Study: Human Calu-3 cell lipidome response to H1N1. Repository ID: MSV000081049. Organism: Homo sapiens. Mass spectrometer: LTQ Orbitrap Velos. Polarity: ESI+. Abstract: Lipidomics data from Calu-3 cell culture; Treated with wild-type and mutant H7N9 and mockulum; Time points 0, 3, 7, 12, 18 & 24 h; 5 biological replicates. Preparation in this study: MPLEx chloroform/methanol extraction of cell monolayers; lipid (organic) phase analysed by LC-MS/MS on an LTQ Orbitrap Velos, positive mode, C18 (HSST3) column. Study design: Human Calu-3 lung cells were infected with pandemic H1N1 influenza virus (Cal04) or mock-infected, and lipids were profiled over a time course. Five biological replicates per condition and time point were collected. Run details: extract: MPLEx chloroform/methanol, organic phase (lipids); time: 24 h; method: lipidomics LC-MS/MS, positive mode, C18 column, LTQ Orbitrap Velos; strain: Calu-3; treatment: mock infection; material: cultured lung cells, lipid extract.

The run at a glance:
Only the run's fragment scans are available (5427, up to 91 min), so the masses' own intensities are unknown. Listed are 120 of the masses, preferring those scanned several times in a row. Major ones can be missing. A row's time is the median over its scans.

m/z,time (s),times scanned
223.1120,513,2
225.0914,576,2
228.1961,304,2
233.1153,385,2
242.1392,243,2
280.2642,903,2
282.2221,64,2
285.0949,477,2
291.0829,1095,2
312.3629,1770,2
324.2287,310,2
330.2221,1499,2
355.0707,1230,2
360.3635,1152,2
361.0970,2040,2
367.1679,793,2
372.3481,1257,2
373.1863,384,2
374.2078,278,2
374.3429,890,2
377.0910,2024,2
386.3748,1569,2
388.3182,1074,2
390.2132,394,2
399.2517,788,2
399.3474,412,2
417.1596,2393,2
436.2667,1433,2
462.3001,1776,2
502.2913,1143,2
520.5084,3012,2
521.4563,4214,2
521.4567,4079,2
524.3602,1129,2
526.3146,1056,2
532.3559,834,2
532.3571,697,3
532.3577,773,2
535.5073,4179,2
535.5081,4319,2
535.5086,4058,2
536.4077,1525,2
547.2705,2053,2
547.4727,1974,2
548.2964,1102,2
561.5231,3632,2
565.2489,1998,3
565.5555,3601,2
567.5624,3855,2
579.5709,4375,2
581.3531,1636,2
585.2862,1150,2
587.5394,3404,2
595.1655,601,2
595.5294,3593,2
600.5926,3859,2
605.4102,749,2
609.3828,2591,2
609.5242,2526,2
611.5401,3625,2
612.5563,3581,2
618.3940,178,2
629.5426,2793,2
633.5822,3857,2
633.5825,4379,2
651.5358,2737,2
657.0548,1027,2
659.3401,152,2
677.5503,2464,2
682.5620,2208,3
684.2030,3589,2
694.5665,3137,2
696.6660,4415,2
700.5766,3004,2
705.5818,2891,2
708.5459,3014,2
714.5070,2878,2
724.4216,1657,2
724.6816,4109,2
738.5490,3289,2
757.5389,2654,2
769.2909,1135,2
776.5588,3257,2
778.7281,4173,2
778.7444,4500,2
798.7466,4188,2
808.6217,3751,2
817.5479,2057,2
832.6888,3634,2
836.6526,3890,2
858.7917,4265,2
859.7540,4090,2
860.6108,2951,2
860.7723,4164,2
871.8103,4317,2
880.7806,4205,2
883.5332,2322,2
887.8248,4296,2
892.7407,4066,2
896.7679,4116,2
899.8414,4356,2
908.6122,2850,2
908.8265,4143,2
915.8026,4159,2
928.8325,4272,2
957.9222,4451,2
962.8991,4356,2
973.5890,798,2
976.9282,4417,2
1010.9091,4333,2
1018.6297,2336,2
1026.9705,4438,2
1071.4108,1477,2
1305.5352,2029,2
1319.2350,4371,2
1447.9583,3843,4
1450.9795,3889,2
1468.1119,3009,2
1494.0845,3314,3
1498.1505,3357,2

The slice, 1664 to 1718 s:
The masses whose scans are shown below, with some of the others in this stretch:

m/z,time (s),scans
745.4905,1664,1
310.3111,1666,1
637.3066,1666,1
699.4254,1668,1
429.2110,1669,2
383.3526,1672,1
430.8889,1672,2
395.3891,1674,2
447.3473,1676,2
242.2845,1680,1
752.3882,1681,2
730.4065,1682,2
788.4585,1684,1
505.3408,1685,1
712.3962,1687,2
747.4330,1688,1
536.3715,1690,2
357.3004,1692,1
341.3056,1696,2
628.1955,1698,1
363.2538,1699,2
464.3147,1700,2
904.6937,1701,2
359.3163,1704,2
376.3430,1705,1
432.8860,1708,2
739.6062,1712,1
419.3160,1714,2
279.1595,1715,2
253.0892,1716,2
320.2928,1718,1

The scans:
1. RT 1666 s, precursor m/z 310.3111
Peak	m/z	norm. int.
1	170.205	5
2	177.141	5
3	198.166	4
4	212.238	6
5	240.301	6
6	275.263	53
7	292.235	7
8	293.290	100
Tentative composition C20H40NO+.

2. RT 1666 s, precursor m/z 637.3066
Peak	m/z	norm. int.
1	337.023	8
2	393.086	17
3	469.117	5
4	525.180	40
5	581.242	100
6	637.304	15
Tentative composition C33H51O8P2+. Another ion of the same compound would help confirm this. Confidence 0.67.
Assigned peaks:
- 637.304: C33H51O8P2+ (precursor)
- 581.242: C29H43O8P2+
- 525.180: C25H35O8P2+
- 469.117: C21H27O8P2+
- 393.086: C15H23O8P2+
- 337.023: C11H15O8P2+

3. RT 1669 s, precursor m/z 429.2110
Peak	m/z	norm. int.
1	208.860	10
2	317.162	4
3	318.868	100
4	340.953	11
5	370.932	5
Tentative composition C20H38NaO4S2+. Another ion of the same compound would help confirm this. Much of the strong signal is not assigned to this ion.

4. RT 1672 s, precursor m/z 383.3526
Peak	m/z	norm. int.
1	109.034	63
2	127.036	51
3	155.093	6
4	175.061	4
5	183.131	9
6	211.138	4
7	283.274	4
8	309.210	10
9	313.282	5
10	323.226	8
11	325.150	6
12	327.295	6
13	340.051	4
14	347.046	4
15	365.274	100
Composition C24H47O3+; not identified further. This scan alone may not settle the call. Much of the strong signal is not assigned to this ion.

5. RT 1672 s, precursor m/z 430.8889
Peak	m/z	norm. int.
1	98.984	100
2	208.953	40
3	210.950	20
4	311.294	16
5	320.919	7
Likely inorganic or metal-containing ion. Confidence 0.80.

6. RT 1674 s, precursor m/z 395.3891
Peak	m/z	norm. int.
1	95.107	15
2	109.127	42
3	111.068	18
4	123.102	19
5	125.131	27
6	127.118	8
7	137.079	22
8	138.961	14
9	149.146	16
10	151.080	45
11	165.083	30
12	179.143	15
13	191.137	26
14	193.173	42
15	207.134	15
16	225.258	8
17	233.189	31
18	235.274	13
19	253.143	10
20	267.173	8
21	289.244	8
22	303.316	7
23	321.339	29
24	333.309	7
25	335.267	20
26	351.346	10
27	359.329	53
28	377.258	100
Composition C26H51O2+; not identified further. This scan alone may not settle the call. Much of the strong signal is not assigned to this ion.

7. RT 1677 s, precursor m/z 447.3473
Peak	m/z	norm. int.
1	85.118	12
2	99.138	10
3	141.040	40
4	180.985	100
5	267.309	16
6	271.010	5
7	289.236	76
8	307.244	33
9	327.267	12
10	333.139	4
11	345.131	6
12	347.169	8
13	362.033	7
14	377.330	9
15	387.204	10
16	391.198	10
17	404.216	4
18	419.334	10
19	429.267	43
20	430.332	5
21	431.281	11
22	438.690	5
Tentative composition C28H47O4+.

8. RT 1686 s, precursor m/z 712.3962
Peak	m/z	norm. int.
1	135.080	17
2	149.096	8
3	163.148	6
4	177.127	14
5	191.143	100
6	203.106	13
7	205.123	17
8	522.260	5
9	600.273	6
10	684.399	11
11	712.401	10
Mass differences fit CO to 684.399. Small ions: 163.148 C12H19+, 149.096 C10H13O+. No confident formula. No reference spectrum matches.

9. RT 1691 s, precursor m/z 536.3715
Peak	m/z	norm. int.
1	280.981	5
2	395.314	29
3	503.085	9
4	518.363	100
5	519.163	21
Tentatively the lipid LPE 22:1 (C27H54NO7P, [M+H]+). This scan alone may not settle the call. Confidence 0.58.
Assigned peaks:
- 518.363: C27H53NO6P+
- 395.314: C24H43O4+

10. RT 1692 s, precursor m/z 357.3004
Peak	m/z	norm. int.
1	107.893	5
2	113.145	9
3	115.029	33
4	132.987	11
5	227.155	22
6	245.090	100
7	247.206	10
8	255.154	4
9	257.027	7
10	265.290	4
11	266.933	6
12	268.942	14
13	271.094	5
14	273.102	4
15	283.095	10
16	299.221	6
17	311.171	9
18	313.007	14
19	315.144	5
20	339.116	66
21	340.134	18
Composition C21H41O4+; not identified further. This scan alone may not settle the call. Much of the strong signal is not assigned to this ion.

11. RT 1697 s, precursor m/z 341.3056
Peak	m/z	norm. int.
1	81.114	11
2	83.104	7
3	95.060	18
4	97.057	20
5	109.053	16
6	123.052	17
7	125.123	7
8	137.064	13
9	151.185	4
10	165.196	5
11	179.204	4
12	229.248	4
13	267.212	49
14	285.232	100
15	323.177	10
Composition C21H41O3+; not identified further. This scan alone may not settle the call.

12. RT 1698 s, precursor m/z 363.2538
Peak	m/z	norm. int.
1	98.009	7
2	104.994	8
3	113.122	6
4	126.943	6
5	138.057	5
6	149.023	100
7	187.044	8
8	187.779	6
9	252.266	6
[M+H]+ of C22H34O4; a weak lead is Diheptyl phthalate, CCCCCCCOC(=O)c1ccccc1C(=O)OCCCCCCC or something close to it. Confidence 0.66. Likely class: Benzene and substituted derivatives.
Candidates for C22H34O4 [M+H]+, with the chance of each:
- 0.30 Diheptyl phthalate, CCCCCCCOC(=O)c1ccccc1C(=O)OCCCCCCC
- 0.05 Diisoheptyl phthalate, CC(C)CCCCOC(=O)c1ccccc1C(=O)OCCCCC(C)C
- 0.65 not listed
Assigned peaks:
- 149.023: C8H5O3+

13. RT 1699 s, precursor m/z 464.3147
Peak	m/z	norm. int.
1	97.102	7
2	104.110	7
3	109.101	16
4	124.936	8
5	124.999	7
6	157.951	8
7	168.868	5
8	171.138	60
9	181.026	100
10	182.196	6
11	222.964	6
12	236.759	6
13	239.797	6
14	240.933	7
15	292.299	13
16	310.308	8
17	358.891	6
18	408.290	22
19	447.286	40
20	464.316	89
Candidate ion formulas, none certain: C23H47NO6P+, score 0.79; C28H43NNaO3+, score 0.17. Under C23H47NO6P+: fragment formulas: 447.286 C23H44O6P+, 408.290 C20H43NO5P+, 292.299 C20H38N+, 181.026 C5H10O5P+, 171.138 C10H19O2+, 124.999 C2H6O4P+, 109.101 C8H13+, 97.102 C7H13+. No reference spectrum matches.

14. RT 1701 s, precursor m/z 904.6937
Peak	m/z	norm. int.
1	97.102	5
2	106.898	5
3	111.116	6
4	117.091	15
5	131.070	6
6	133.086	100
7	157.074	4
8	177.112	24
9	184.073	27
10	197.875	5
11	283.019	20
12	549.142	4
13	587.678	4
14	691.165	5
Ion C46H98NO15+, likely [M+NH4]+ of C46H94O15; structure open. Confidence 0.83.
Candidates for C46H94O15 [M+NH4]+, with the chance of each:
- 0.55 CCCCCCCCCCCCCCCCCCOCCOCCOCCOCCOCCOCCOCCOCCOCCOCCOCCOCCOCCOCCO
- 0.45 not listed
Assigned peaks:
- 177.112: C8H17O4+
- 133.086: C6H13O3+
- 131.070: C6H11O3+
- 117.091: C6H13O2+
- 111.116: C8H15+
- 97.102: C7H13+

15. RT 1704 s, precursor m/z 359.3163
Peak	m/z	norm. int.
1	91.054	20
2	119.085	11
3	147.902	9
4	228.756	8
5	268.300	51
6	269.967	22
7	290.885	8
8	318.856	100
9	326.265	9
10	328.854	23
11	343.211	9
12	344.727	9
Tentative composition C21H43O4+. This scan alone may not settle the call.

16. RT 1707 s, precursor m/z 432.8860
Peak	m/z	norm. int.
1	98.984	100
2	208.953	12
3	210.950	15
Likely inorganic or metal-containing ion. Confidence 0.80.

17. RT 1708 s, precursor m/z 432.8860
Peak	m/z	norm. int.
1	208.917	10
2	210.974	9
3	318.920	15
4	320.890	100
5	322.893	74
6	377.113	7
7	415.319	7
Likely inorganic or metal-containing ion. This scan alone may not settle the call. Confidence 0.73.

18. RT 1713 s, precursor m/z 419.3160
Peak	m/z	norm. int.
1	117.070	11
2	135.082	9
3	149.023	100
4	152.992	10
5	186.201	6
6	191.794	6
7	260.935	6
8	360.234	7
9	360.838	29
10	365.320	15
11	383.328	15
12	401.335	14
Tentative composition C26H43O4+. Confidence 0.75. Likely class: Benzene and substituted derivatives.
Assigned peaks:
- 149.023: C8H5O3+
- 117.070: C9H9+

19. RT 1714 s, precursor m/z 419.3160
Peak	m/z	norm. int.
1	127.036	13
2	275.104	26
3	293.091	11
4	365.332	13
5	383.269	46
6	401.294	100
Tentative composition C26H43O4+. This scan alone may not settle the call. Much of the strong signal is not assigned to this ion.

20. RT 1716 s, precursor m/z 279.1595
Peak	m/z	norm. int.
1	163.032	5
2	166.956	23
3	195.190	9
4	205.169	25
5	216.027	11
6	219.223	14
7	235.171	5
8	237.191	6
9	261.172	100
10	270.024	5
Composition C16H23O4+; not identified further. This scan alone may not settle the call.

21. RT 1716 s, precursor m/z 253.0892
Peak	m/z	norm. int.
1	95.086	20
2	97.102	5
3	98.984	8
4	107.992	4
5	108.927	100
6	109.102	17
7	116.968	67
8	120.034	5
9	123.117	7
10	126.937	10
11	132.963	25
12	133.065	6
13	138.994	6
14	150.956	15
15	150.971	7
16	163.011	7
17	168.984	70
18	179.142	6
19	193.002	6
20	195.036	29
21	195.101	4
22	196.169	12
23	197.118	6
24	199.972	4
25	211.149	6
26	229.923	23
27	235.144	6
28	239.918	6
Small ions: 123.117 C9H15+, 109.102 C8H13+, 97.102 C7H13+, 95.086 C7H11+. No confident formula. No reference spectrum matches.

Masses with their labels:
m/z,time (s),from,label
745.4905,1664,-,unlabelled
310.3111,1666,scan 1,tentatively C20H40NO+
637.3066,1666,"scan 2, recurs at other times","tentatively C33H51O8P2+ (perhaps background, or a peak's tail)"
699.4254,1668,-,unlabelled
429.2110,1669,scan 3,tentatively C20H38NaO4S2+ (the spectrum may be mixed)
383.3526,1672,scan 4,probably C24H47O3+ (the spectrum may be mixed)
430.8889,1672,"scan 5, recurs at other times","probably an inorganic or metal-containing ion (perhaps background, or a peak's tail)"
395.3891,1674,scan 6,probably C26H51O2+ (the spectrum may be mixed)
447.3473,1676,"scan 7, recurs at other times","tentatively C28H47O4+ (perhaps background, or a peak's tail)"
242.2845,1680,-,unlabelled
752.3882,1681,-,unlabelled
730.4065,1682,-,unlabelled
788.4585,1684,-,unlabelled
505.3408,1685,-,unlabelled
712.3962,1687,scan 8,unlabelled
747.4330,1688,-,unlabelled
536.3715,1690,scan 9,"tentatively LPE 22:1, C27H54NO7P [M+H]+"
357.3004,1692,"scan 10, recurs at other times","probably C21H41O4+ (the spectrum may be mixed) (perhaps background, or a peak's tail)"
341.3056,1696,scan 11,probably C21H41O3+
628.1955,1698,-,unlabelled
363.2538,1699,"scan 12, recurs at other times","tentatively Diheptyl phthalate or an isomer, C22H34O4 [M+H]+, usually a lab contaminant (perhaps background, or a peak's tail)"
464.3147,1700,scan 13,unlabelled
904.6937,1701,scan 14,probably C46H94O15 [M+NH4]+
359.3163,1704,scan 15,tentatively C21H43O4+
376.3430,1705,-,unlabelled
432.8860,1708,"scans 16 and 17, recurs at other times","probably an inorganic or metal-containing ion (perhaps background, or a peak's tail)"
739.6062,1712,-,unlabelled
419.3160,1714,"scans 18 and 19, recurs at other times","tentatively C26H43O4+ (perhaps background, or a peak's tail)"
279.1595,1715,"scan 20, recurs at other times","probably C16H23O4+ (perhaps background, or a peak's tail)"
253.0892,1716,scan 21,unlabelled
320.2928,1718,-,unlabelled